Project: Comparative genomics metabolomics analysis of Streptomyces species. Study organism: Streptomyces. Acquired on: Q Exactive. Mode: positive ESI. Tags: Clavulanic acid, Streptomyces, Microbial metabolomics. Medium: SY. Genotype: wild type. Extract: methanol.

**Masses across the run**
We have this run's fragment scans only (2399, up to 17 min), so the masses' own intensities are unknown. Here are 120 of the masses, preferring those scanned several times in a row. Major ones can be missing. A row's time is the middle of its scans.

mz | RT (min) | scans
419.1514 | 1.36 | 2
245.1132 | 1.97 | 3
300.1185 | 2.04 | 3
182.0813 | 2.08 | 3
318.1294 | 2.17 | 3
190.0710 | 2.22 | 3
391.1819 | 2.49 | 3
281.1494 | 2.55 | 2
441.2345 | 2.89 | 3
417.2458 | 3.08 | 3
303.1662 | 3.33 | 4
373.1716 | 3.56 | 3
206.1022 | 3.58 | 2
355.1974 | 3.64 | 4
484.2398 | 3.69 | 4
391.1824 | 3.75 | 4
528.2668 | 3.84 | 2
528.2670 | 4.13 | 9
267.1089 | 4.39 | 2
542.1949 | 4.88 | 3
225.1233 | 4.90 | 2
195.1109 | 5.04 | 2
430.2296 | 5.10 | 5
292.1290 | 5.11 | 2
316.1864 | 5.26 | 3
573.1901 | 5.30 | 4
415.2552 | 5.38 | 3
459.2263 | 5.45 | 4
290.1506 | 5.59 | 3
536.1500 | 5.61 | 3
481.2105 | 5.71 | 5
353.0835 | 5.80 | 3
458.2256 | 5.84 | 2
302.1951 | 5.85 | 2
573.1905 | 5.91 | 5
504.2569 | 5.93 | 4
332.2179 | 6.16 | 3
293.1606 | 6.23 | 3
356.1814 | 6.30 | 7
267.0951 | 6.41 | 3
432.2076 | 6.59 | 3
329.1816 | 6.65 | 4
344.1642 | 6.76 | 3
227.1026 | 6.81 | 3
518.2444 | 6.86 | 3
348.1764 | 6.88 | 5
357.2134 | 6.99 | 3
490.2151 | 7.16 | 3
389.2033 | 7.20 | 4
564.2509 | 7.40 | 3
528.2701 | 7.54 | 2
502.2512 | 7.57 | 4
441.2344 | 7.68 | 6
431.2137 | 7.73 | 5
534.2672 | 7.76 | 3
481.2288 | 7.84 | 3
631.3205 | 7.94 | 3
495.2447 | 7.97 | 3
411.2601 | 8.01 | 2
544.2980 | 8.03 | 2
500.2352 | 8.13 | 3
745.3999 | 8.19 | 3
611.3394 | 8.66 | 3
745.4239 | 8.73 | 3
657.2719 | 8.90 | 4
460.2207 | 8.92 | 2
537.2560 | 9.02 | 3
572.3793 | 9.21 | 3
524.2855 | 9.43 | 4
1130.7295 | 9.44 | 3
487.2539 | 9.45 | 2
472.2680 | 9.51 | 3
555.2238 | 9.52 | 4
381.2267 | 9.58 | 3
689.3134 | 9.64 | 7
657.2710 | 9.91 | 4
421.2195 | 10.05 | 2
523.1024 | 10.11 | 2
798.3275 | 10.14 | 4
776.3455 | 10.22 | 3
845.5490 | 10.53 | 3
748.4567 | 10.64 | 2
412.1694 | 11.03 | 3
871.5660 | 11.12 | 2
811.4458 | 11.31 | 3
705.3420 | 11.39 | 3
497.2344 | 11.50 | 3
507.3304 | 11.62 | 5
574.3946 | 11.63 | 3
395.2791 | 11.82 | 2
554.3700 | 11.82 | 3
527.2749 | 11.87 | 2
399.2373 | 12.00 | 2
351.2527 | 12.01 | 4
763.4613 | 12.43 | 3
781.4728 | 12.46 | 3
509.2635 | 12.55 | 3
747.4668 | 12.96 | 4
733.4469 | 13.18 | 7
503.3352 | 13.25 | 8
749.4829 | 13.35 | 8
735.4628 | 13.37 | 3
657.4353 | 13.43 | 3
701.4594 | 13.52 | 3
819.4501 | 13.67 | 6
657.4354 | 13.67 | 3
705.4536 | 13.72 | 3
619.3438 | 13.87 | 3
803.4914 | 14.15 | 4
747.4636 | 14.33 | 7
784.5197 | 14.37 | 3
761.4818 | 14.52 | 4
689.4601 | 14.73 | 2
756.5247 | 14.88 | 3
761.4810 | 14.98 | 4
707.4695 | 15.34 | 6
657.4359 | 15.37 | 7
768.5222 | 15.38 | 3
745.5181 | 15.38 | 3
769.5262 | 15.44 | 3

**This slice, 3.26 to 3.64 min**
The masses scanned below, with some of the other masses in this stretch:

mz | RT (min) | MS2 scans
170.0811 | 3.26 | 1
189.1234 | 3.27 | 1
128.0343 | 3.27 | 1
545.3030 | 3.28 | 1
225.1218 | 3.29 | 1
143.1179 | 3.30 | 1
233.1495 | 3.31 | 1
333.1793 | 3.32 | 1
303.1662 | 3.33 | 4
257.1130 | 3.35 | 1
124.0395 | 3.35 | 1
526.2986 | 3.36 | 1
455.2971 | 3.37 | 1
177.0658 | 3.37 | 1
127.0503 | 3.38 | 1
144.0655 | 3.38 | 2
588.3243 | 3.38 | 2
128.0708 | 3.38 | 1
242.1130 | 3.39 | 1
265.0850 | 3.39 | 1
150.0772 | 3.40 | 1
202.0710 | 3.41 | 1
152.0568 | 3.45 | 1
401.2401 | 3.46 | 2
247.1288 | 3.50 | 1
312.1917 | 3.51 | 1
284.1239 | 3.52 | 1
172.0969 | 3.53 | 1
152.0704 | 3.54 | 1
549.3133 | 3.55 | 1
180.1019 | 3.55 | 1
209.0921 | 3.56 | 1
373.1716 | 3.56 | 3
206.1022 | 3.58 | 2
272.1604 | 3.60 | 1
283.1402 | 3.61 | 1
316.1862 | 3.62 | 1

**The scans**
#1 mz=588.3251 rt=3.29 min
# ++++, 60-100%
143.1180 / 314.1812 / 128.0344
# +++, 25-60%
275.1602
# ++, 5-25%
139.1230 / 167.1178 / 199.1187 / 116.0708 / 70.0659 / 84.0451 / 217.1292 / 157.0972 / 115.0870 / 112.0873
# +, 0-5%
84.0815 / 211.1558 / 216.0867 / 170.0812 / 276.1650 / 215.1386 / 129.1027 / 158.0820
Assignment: Tentative composition C26H46N5O10+. This spectrum alone may not be enough to confirm it. (p = 0.67).
Peak assignments:
  70.0659 C4H8N+
  84.0451 C4H6NO+
  84.0815 C5H10N+
  112.0873 C5H10N3+
  115.0870 C5H11N2O+
  116.0708 C5H10NO2+
  128.0344 C5H6NO3+
  139.1230 C8H15N2+
  143.1180 C7H15N2O+
  157.0972 C7H13N2O2+
  167.1178 C9H15N2O+
  199.1187 C8H15N4O2+
  217.1292 C8H17N4O3+
  275.1602 C12H23N2O5+
  314.1812 C12H28NO8+

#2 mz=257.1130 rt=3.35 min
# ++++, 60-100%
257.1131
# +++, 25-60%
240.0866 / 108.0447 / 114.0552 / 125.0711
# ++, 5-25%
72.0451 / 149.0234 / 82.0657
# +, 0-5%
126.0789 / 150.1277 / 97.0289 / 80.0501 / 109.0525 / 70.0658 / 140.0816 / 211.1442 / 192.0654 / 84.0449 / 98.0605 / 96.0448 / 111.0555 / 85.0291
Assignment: Ion C11H17N2O5+, likely [M+H]+ of C11H16N2O5; structure open. (p = 0.86).
Chance of each structure for C11H16N2O5 [M+H]+:
  1-(beta-Ribofuranosyl)-1,4-dihydronicotinamide, NC(=O)C1=CN(C2OC(CO)C(O)C2O)C=CC1 0.37
  none of these 0.63
Peak assignments:
  70.0658 C4H8N+
  72.0451 C3H6NO+
  80.0501 C5H6N+
  82.0657 C5H8N+
  97.0289 C5H5O2+
  108.0447 C6H6NO+
  114.0552 C5H8NO2+
  125.0711 C6H9N2O+
  149.0234 C8H5O3+
  150.1277 C10H16N+
  240.0866 C11H14NO5+ loss of NH3
  257.1131 C11H17N2O5+ (precursor)

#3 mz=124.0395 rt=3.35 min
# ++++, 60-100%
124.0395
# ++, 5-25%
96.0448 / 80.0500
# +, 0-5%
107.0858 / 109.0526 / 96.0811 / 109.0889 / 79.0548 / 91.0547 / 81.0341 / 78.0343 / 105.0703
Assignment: Ion C6H6NO2+, likely [M+H]+ of C6H5NO2; structure open. (p = 0.89).
Chance of each structure for C6H5NO2 [M+H]+:
  nicotinic acid, O=C(O)c1cccnc1 0.22
  Isonicotinic acid, O=C(O)c1ccncc1 0.13
  none of these 0.65
Peak assignments:
  78.0343 C5H4N+ loss of CH2O2
  80.0500 C5H6N+ loss of CO2
  81.0341 C5H5O+ loss of HNCO
  96.0448 C5H6NO+ loss of CO
  124.0395 C6H6NO2+ (precursor)

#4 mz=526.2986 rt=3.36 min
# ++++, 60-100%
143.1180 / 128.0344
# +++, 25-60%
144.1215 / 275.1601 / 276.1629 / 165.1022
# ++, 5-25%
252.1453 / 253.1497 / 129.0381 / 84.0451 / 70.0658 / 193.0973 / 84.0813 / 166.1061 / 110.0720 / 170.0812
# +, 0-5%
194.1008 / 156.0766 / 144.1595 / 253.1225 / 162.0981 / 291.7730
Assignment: Low-mass fragments fit 170.0812 C8H12NO3+, 165.1022 C9H13N2O+, 143.1180 C7H15N2O+, 128.0344 C5H6NO3+, 110.0720 C5H8N3+, 84.0813 C5H10N+. Formula: undetermined. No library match.

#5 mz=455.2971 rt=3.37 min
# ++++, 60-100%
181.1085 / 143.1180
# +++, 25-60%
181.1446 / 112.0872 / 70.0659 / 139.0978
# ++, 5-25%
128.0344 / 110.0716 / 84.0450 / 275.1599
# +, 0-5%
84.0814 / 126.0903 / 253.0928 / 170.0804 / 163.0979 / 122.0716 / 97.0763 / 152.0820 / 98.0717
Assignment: Low-mass fragments fit 143.1180 C7H15N2O+, 139.0978 C6H11N4+, 128.0344 C5H6NO3+, 112.0872 C5H10N3+, 110.0716 C5H8N3+, 84.0450 C4H6NO+. Candidate ion formulas, none certain: C21H39N6O5+ 0.17. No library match.

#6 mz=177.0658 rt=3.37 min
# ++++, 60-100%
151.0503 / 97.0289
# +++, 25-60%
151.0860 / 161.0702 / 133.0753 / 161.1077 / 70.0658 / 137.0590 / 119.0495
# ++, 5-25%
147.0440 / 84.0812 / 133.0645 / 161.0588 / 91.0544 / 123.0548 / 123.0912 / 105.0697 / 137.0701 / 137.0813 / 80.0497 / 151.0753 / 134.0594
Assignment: Tentative composition C9H9N2O2+. (p = 0.65).
Peak assignments:
  80.0497 C5H6N+ loss of C4H3NO2
  91.0544 C7H7+ loss of C2H2N2O2
  97.0289 C5H5O2+ loss of C4H4N2
  105.0697 C8H9+ loss of CN2O2
  119.0495 C8H7O+ loss of CH2N2O
  123.0548 C6H7N2O+ loss of C3H2O
  133.0753 C8H9N2+ loss of CO2
  134.0594 C8H8NO+ loss of HNCO
  137.0590 C8H9O2+ loss of CN2
  151.0503 C7H7N2O2+ loss of C2H2

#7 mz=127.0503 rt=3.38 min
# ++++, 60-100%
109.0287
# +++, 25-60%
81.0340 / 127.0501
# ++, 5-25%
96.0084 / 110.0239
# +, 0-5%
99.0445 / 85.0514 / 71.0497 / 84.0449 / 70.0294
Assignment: Ion C5H7N2O2+, likely [M+H]+ of C5H6N2O2; structure open.

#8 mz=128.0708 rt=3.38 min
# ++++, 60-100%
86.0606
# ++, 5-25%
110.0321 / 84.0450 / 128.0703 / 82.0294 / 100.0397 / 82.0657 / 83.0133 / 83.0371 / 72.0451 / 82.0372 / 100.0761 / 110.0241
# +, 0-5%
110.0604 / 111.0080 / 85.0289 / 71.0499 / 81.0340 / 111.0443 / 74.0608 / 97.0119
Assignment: Composition C6H10NO2+; not identified further. (p = 0.98).
Peak assignments:
  72.0451 C3H6NO+ loss of C3H4O
  82.0294 C4H4NO+ loss of C2H6O
  82.0657 C5H8N+ loss of CH2O2
  83.0133 C4H3O2+ loss of C2H7N
  84.0450 C4H6NO+ loss of C2H4O
  86.0606 C4H8NO+ loss of C2H2O
  100.0397 C4H6NO2+ loss of C2H4
  100.0761 C5H10NO+ loss of CO
  110.0604 C6H8NO+ loss of H2O
  128.0703 C6H10NO2+ (precursor)

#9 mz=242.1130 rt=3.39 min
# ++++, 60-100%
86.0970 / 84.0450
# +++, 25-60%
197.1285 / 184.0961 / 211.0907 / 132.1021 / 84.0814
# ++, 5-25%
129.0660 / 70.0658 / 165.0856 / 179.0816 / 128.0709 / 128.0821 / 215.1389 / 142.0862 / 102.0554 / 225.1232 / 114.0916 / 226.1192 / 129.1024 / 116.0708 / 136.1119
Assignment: Ion C10H16N3O4+, likely [M+H]+ of C10H15N3O4; structure open. A better scan would help confirm this. (p = 0.85).
Peak assignments:
  70.0658 C4H8N+
  84.0450 C4H6NO+
  84.0814 C5H10N+
  86.0970 C5H12N+
  102.0554 C4H8NO2+
  114.0916 C6H12NO+
  116.0708 C5H10NO2+
  128.0709 C6H10NO2+
  128.0821 C5H10N3O+
  129.0660 C5H9N2O2+
  129.1024 C6H13N2O+
  132.1021 C6H14NO2+
  136.1119 C9H14N+
  142.0862 C7H12NO2+
  179.0816 C9H11N2O2+ loss of CH5NO2

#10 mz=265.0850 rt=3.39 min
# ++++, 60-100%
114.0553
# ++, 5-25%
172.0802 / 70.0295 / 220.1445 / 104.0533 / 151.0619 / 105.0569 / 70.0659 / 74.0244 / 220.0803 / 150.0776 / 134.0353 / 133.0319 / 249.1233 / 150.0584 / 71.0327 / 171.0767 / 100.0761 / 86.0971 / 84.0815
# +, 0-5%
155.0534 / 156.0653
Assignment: Tentative composition C9H17N2O5S+. (p = 0.53).
Peak assignments:
  70.0295 C3H4NO+
  70.0659 C4H8N+
  74.0244 C2H4NO2+
  84.0815 C5H10N+
  86.0971 C5H12N+
  100.0761 C5H10NO+
  104.0533 C4H10NS+
  114.0553 C5H8NO2+
  133.0319 C5H9O2S+
  150.0584 C5H12NO2S+
  155.0534 C8H11OS+
  156.0653 C7H10NO3+
  171.0767 C7H11N2O3+ loss of C2H6O2S
  172.0802 C8H14NOS+ loss of CH3NO4

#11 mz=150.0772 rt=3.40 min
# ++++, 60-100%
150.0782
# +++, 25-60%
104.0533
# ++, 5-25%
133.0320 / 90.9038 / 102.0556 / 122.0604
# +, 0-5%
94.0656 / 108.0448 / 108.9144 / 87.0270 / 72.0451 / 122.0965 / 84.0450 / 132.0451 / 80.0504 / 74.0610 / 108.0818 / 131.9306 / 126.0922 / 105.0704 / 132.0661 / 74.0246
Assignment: Ion C6H8N5+, likely [M+H]+ of C6H7N5; structure open.

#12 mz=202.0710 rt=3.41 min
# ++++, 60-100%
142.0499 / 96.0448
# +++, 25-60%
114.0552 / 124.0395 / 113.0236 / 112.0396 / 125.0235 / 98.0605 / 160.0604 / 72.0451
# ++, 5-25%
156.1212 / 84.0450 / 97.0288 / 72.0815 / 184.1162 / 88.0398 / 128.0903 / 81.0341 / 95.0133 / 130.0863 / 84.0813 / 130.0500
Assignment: Composition C8H12NO5+; not identified further. (p = 1.00).
Peak assignments:
  72.0451 C3H6NO+
  72.0815 C4H10N+
  81.0341 C5H5O+
  84.0450 C4H6NO+
  84.0813 C5H10N+
  88.0398 C3H6NO2+
  95.0133 C5H3O2+
  96.0448 C5H6NO+
  97.0288 C5H5O2+
  98.0605 C5H8NO+
  112.0396 C5H6NO2+ loss of C3H6O3
  113.0236 C5H5O3+ loss of C3H7NO2
  114.0552 C5H8NO2+ loss of C3H4O3
  124.0395 C6H6NO2+ loss of C2H6O3
  125.0235 C6H5O3+ loss of C2H7NO2
  130.0500 C5H8NO3+ loss of C3H4O2
  130.0863 C6H12NO2+ loss of C2O3
  142.0499 C6H8NO3+ loss of C2H4O2
  160.0604 C6H10NO4+ loss of C2H2O

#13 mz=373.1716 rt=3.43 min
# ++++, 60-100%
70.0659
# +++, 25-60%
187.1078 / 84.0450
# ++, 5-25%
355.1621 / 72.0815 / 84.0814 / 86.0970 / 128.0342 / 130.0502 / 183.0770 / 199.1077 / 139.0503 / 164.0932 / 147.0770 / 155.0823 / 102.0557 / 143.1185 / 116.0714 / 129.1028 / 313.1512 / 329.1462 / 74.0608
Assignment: Ion C15H25N4O7+, likely [M+H]+ of C15H24N4O7; structure open. (p = 0.80).
Peak assignments:
  70.0659 C4H8N+
  72.0815 C4H10N+
  74.0608 C3H8NO+
  84.0450 C4H6NO+
  84.0814 C5H10N+
  86.0970 C5H12N+
  102.0557 C4H8NO2+
  116.0714 C5H10NO2+
  128.0342 C5H6NO3+
  129.1028 C6H13N2O+
  130.0502 C5H8NO3+
  139.0503 C6H7N2O2+
  143.1185 C7H15N2O+
  147.0770 C5H11N2O3+
  155.0823 C7H11N2O2+
  183.0770 C8H11N2O3+
  187.1078 C8H15N2O3+
  199.1077 C9H15N2O3+
  313.1512 C13H21N4O5+ loss of C2H4O2
  329.1462 C13H21N4O6+ loss of C2H4O
  355.1621 C15H23N4O6+ loss of H2O

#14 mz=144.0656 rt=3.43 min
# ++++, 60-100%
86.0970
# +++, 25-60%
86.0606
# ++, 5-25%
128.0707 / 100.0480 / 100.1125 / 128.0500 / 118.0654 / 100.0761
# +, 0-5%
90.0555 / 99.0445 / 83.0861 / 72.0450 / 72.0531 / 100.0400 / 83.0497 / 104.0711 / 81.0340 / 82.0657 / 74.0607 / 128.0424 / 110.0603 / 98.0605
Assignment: Composition C6H10NO3+; not identified further. Much of the strong signal is not assigned to this ion.

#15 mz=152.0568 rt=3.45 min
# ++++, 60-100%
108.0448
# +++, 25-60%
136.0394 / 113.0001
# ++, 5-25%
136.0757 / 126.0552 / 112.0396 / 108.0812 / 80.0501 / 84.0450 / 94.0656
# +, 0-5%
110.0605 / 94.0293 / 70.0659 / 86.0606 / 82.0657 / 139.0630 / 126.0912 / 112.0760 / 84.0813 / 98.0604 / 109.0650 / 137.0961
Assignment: Tentative composition C5H6N5O+. A better scan would help confirm this. Much of the strong signal is not assigned to this ion.

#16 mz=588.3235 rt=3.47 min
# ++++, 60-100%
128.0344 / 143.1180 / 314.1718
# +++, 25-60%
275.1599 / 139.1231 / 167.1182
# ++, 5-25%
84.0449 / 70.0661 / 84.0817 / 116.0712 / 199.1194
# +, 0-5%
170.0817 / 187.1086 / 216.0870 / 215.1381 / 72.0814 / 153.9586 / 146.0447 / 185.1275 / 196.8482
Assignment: Tentative composition C26H46N5O10+. This spectrum alone may not be enough to confirm it. (p = 0.71).
Peak assignments:
  70.0661 C4H8N+
  84.0449 C4H6NO+
  84.0817 C5H10N+
  116.0712 C5H10NO2+
  128.0344 C5H6NO3+
  139.1231 C8H15N2+
  143.1180 C7H15N2O+
  167.1182 C9H15N2O+
  170.0817 C8H12NO3+
  187.1086 C8H15N2O3+
  199.1194 C8H15N4O2+
  216.0870 C9H14NO5+
  275.1599 C12H23N2O5+
  314.1718 C14H24N3O5+

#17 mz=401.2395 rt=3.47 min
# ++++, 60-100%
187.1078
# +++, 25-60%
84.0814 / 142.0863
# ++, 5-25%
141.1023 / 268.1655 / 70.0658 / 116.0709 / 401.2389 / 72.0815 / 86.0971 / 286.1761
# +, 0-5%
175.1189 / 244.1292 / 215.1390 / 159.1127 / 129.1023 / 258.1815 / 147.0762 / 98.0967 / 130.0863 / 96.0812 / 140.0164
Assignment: Ion C18H33N4O6+, likely [M+H]+ of C18H32N4O6; structure open. (p = 1.00).
Chance of each structure for C18H32N4O6 [M+H]+:
  CC(C)C(NC(=O)C(N)CCCCNCC(=O)O)C(=O)N1CCCC1C(=O)O (in silico) 0.18
  none of these 0.82
Peak assignments:
  70.0658 C4H8N+
  72.0815 C4H10N+
  84.0814 C5H10N+
  86.0971 C5H12N+
  116.0709 C5H10NO2+
  141.1023 C7H13N2O+
  142.0863 C7H12NO2+
  175.1189 C6H15N4O2+
  187.1078 C8H15N2O3+
  215.1390 C10H19N2O3+
  244.1292 C10H18N3O4+
  268.1655 C13H22N3O3+
  286.1761 C13H24N3O4+
  401.2389 C18H33N4O6+ (precursor)

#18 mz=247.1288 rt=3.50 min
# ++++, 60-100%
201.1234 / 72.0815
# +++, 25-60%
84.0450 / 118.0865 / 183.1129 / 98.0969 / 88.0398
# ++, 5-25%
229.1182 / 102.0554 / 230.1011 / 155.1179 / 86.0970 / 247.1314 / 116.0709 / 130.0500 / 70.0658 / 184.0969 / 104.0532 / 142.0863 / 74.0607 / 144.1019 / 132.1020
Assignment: Ion C10H19N2O5+, likely [M+H]+ of C10H18N2O5; structure open. (p = 0.94). Likely class: Carboxylic acids and derivatives.
Chance of each structure for C10H18N2O5 [M+H]+:
  gamma-glutamylvaline, CC(C)C(NC(=O)CCC(N)C(=O)O)C(=O)O 0.25
  H-glu-val-oh, CC(C)C(NC(=O)C(N)CCC(=O)O)C(=O)O 0.07
  Asp-Ile, CCC(C)C(NC(=O)C(N)CC(=O)O)C(=O)O 0.05
  2-amino-5-[[(1S)-1-carboxybutyl]amino]-5-oxopentanoic acid, CCCC(NC(=O)CCC(N)C(=O)O)C(=O)O 0.04
  none of these 0.59
Peak assignments:
  70.0658 C4H8N+
  72.0815 C4H10N+
  74.0607 C3H8NO+
  84.0450 C4H6NO+
  86.0970 C5H12N+
  88.0398 C3H6NO2+
  98.0969 C6H12N+
  102.0554 C4H8NO2+
  116.0709 C5H10NO2+
  118.0865 C5H12NO2+
  130.0500 C5H8NO3+
  132.1020 C6H14NO2+
  142.0863 C7H12NO2+
  144.1019 C7H14NO2+
  155.1179 C8H15N2O+ loss of C2H4O4
  183.1129 C9H15N2O2+ loss of CH2O2 + H2O
  184.0969 C9H14NO3+ loss of CH5NO2
  201.1234 C9H17N2O3+ loss of CH2O2
  229.1182 C10H17N2O4+ loss of H2O
  247.1314 C10H19N2O5+ (precursor)

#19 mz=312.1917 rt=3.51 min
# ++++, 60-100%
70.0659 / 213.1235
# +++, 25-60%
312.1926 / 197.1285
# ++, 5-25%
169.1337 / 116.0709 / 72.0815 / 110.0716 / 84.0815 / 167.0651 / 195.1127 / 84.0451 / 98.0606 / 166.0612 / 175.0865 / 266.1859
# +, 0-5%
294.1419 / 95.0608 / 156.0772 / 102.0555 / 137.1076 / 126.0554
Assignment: [M+H]+ of C15H25N3O4: Val-pro-pro, CC(C)C(N)C(=O)N1CCCC1C(=O)N1CCCC1C(=O)O, or an isomer much like it. (p = 0.95). Likely class: Polypeptides.
Peak assignments:
  70.0659 C4H8N+
  72.0815 C4H10N+
  84.0451 C4H6NO+
  84.0815 C5H10N+
  98.0606 C5H8NO+
  110.0716 C5H8N3+
  116.0709 C5H10NO2+
  166.0612 C7H8N3O2+
  169.1337 C9H17N2O+
  195.1127 C10H15N2O2+
  197.1285 C10H17N2O2+
  213.1235 C10H17N2O3+ loss of C5H9NO
  266.1859 C14H24N3O2+ loss of CH2O2
  312.1926 C15H26N3O4+ (precursor)

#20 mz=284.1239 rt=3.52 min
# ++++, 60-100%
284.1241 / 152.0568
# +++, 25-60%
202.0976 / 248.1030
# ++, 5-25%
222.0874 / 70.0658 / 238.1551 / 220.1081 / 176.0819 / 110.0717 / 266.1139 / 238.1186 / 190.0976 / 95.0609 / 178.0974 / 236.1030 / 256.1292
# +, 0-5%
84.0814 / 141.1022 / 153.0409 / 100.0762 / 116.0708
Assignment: Tentative composition C12H18N3O5+. This spectrum alone may not be enough to confirm it. (p = 0.63).
Chance of each structure for C12H17N3O5 [M+H]+:
  O=C(O)CNC(=O)C1CCCN1C(=O)C1CCC(=O)N1 (in silico) 0.09
  O=C1CCC(C(=O)NCC(=O)N2CCCC2C(=O)O)N1 0.03
  none of these 0.88
Peak assignments:
  70.0658 C4H8N+
  84.0814 C5H10N+
  95.0609 C5H7N2+
  100.0762 C5H10NO+
  110.0717 C5H8N3+
  116.0708 C5H10NO2+
  141.1022 C7H13N2O+
  176.0819 C9H10N3O+
  178.0974 C9H12N3O+
  190.0976 C10H12N3O+ loss of C2H6O4
  202.0976 C11H12N3O+
  220.1081 C11H14N3O2+ loss of CH2O2 + H2O
  222.0874 C10H12N3O3+ loss of C2H6O2
  236.1030 C11H14N3O3+ loss of CH4O2
  238.1186 C11H16N3O3+ loss of CH2O2
  248.1030 C12H14N3O3+ loss of 2 H2O
  256.1292 C11H18N3O4+ loss of CO
  266.1139 C12H16N3O4+ loss of H2O
  284.1241 C12H18N3O5+ (precursor)

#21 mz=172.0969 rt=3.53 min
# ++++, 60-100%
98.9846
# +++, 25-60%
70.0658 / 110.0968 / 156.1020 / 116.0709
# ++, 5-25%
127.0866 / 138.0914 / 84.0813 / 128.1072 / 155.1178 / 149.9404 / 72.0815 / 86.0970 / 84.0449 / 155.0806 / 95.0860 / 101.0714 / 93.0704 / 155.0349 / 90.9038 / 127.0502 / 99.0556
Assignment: Ion C8H14NO3+, likely [M+H]+ of C8H13NO3; structure open.

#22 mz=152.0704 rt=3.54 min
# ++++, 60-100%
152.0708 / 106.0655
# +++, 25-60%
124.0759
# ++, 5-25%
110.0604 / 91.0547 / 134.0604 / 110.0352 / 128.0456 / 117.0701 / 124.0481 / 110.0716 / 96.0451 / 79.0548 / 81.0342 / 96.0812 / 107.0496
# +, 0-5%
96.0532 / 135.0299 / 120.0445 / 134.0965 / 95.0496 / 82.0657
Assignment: Ion C8H10NO2+, likely [M+H]+ of C8H9NO2; structure open. (p = 0.90).
Peak assignments:
  79.0548 C6H7+ loss of C2H3NO2
  81.0342 C5H5O+ loss of C3H5NO
  82.0657 C5H8N+ loss of C3H2O2
  91.0547 C7H7+ loss of CH3NO2
  95.0496 C6H7O+ loss of C2H3NO
  96.0451 C5H6NO+ loss of C3H4O
  96.0812 C6H10N+ loss of C2O2
  106.0655 C7H8N+ loss of CH2O2
  107.0496 C7H7O+ loss of CH3NO
  110.0604 C6H8NO+ loss of C2H2O
  120.0445 C7H6NO+ loss of CH4O
  124.0759 C7H10NO+ loss of CO
  134.0604 C8H8NO+ loss of H2O
  152.0708 C8H10NO2+ (precursor)

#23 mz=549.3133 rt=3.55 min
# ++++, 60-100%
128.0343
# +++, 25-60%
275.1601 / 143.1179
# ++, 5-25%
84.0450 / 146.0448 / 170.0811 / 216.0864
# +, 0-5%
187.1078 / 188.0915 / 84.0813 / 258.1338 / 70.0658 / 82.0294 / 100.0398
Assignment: The ion at 275.1601 would be the monomer if this is a proton-bound dimer. Low-mass fragments fit 170.0811 C8H12NO3+, 146.0448 C5H8NO4+, 143.1179 C7H15N2O+, 128.0343 C5H6NO3+, 84.0450 C4H6NO+. Formula: undetermined. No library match.

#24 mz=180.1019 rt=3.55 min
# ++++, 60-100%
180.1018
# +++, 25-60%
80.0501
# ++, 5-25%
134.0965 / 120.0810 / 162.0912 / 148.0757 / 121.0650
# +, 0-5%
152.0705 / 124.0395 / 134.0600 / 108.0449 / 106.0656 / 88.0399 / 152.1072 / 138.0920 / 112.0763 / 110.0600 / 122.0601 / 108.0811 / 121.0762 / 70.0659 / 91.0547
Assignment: Ion C10H14NO2+, likely [M+H]+ of C10H13NO2; structure open. (p = 0.72).
Peak assignments:
  80.0501 C5H6N+
  88.0399 C3H6NO2+ loss of C7H8
  106.0656 C7H8N+ loss of C3H6O2
  108.0449 C6H6NO+ loss of C4H8O
  110.0600 C6H8NO+ loss of C4H6O
  112.0763 C6H10NO+ loss of C4H4O
  120.0810 C8H10N+ loss of C2H4O2
  121.0650 C8H9O+ loss of C2H5NO
  124.0395 C6H6NO2+ loss of C4H8
  134.0600 C8H8NO+ loss of C2H6O
  134.0965 C9H12N+ loss of CH2O2
  138.0920 C8H12NO+ loss of C2H2O
  148.0757 C9H10NO+ loss of CH4O
  152.0705 C8H10NO2+ loss of C2H4
  152.1072 C9H14NO+ loss of CO
  162.0912 C10H12NO+ loss of H2O
  180.1018 C10H14NO2+ (precursor)

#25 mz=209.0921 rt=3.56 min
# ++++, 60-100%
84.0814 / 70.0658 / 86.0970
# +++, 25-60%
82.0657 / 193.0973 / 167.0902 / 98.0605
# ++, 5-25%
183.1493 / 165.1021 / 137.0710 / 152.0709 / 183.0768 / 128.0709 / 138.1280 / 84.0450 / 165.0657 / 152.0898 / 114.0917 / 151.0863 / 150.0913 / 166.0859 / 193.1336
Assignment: Ion C10H13N2O3+, likely [M+H]+ of C10H12N2O3; structure open. (p = 0.82).
Peak assignments:
  70.0658 C4H8N+
  82.0657 C5H8N+
  84.0450 C4H6NO+
  84.0814 C5H10N+
  98.0605 C5H8NO+
  128.0709 C6H10NO2+ loss of C4H3NO
  137.0710 C7H9N2O+ loss of C3H4O2
  150.0913 C9H12NO+ loss of CHNO2
  151.0863 C8H11N2O+ loss of C2H2O2
  152.0709 C8H10NO2+ loss of C2H3NO
  165.0657 C8H9N2O2+ loss of C2H4O
  165.1021 C9H13N2O+ loss of CO2
  166.0859 C9H12NO2+ loss of HNCO
  183.0768 C8H11N2O3+ loss of C2H2

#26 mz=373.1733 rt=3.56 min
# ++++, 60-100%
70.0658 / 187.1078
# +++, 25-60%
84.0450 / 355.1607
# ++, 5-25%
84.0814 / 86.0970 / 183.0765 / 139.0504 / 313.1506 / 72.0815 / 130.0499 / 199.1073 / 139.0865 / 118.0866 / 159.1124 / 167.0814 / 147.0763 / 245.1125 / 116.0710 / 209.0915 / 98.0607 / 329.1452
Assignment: Ion C15H25N4O7+, likely [M+H]+ of C15H24N4O7; structure open. (p = 0.81).
Peak assignments:
  70.0658 C4H8N+
  72.0815 C4H10N+
  84.0450 C4H6NO+
  84.0814 C5H10N+
  86.0970 C5H12N+
  98.0607 C5H8NO+
  116.0710 C5H10NO2+
  118.0866 C5H12NO2+
  130.0499 C5H8NO3+
  139.0504 C6H7N2O2+
  139.0865 C7H11N2O+
  147.0763 C5H11N2O3+
  159.1124 C7H15N2O2+
  167.0814 C8H11N2O2+
  183.0765 C8H11N2O3+
  187.1078 C8H15N2O3+
  199.1073 C9H15N2O3+
  209.0915 C10H13N2O3+
  313.1506 C13H21N4O5+ loss of C2H4O2
  329.1452 C13H21N4O6+ loss of C2H4O

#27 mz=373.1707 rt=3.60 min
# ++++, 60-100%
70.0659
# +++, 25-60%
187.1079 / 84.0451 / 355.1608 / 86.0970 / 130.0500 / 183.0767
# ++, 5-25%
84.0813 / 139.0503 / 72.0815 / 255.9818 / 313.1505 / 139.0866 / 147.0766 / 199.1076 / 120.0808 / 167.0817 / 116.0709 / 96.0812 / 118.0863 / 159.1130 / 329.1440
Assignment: Ion C15H25N4O7+, likely [M+H]+ of C15H24N4O7; structure open. (p = 0.81).
Peak assignments:
  70.0659 C4H8N+
  72.0815 C4H10N+
  84.0451 C4H6NO+
  84.0813 C5H10N+
  86.0970 C5H12N+
  96.0812 C6H10N+
  116.0709 C5H10NO2+
  118.0863 C5H12NO2+
  120.0808 C8H10N+
  130.0500 C5H8NO3+
  139.0503 C6H7N2O2+
  139.0866 C7H11N2O+
  147.0766 C5H11N2O3+
  159.1130 C7H15N2O2+
  167.0817 C8H11N2O2+
  183.0767 C8H11N2O3+
  187.1079 C8H15N2O3+
  199.1076 C9H15N2O3+
  313.1505 C13H21N4O5+ loss of C2H4O2
  355.1608 C15H23N4O6+ loss of H2O

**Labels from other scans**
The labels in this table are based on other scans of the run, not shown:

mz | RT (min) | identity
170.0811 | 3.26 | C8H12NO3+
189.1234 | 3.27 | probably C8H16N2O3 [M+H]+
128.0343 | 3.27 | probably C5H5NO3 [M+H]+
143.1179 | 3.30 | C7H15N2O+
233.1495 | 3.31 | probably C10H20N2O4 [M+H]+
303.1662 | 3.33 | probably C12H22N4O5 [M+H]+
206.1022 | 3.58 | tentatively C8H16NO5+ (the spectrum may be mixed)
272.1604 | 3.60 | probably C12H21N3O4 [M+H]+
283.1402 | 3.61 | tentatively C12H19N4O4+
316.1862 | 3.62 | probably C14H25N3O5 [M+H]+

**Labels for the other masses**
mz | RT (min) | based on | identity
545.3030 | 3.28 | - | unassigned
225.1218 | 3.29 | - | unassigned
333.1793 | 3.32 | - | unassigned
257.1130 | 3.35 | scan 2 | probably C11H16N2O5 [M+H]+
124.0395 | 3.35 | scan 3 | probably C6H5NO2 [M+H]+
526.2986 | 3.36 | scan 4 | unassigned
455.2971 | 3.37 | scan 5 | unassigned
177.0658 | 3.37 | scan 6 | tentatively C9H9N2O2+
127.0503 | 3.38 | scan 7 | probably C5H6N2O2 [M+H]+
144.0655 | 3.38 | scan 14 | probably C6H10NO3+ (the spectrum may be mixed)
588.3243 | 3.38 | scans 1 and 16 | tentatively C26H46N5O10+
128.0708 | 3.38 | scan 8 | C6H10NO2+
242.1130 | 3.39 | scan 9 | probably C10H15N3O4 [M+H]+
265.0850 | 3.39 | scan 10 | tentatively C9H17N2O5S+
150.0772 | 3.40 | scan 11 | probably C6H7N5 [M+H]+
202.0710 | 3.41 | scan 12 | C8H12NO5+
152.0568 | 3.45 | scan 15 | tentatively C5H6N5O+ (the spectrum may be mixed)
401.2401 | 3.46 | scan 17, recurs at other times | probably C18H32N4O6 [M+H]+ (perhaps background, or a peak's tail)
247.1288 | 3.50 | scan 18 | probably C10H18N2O5 [M+H]+
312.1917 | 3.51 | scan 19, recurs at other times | Val-pro-pro or an isomer, C15H25N3O4 [M+H]+ (perhaps background, or a peak's tail)
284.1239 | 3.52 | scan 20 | tentatively C12H18N3O5+
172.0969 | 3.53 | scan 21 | probably C8H13NO3 [M+H]+
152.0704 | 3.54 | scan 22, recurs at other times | probably C8H9NO2 [M+H]+ (perhaps background, or a peak's tail)
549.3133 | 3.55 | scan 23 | unassigned
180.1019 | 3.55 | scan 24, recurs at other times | probably C10H13NO2 [M+H]+ (perhaps background, or a peak's tail)
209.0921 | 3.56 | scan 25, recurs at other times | probably C10H12N2O3 [M+H]+ (perhaps background, or a peak's tail)
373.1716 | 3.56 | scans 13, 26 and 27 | probably C15H24N4O7 [M+H]+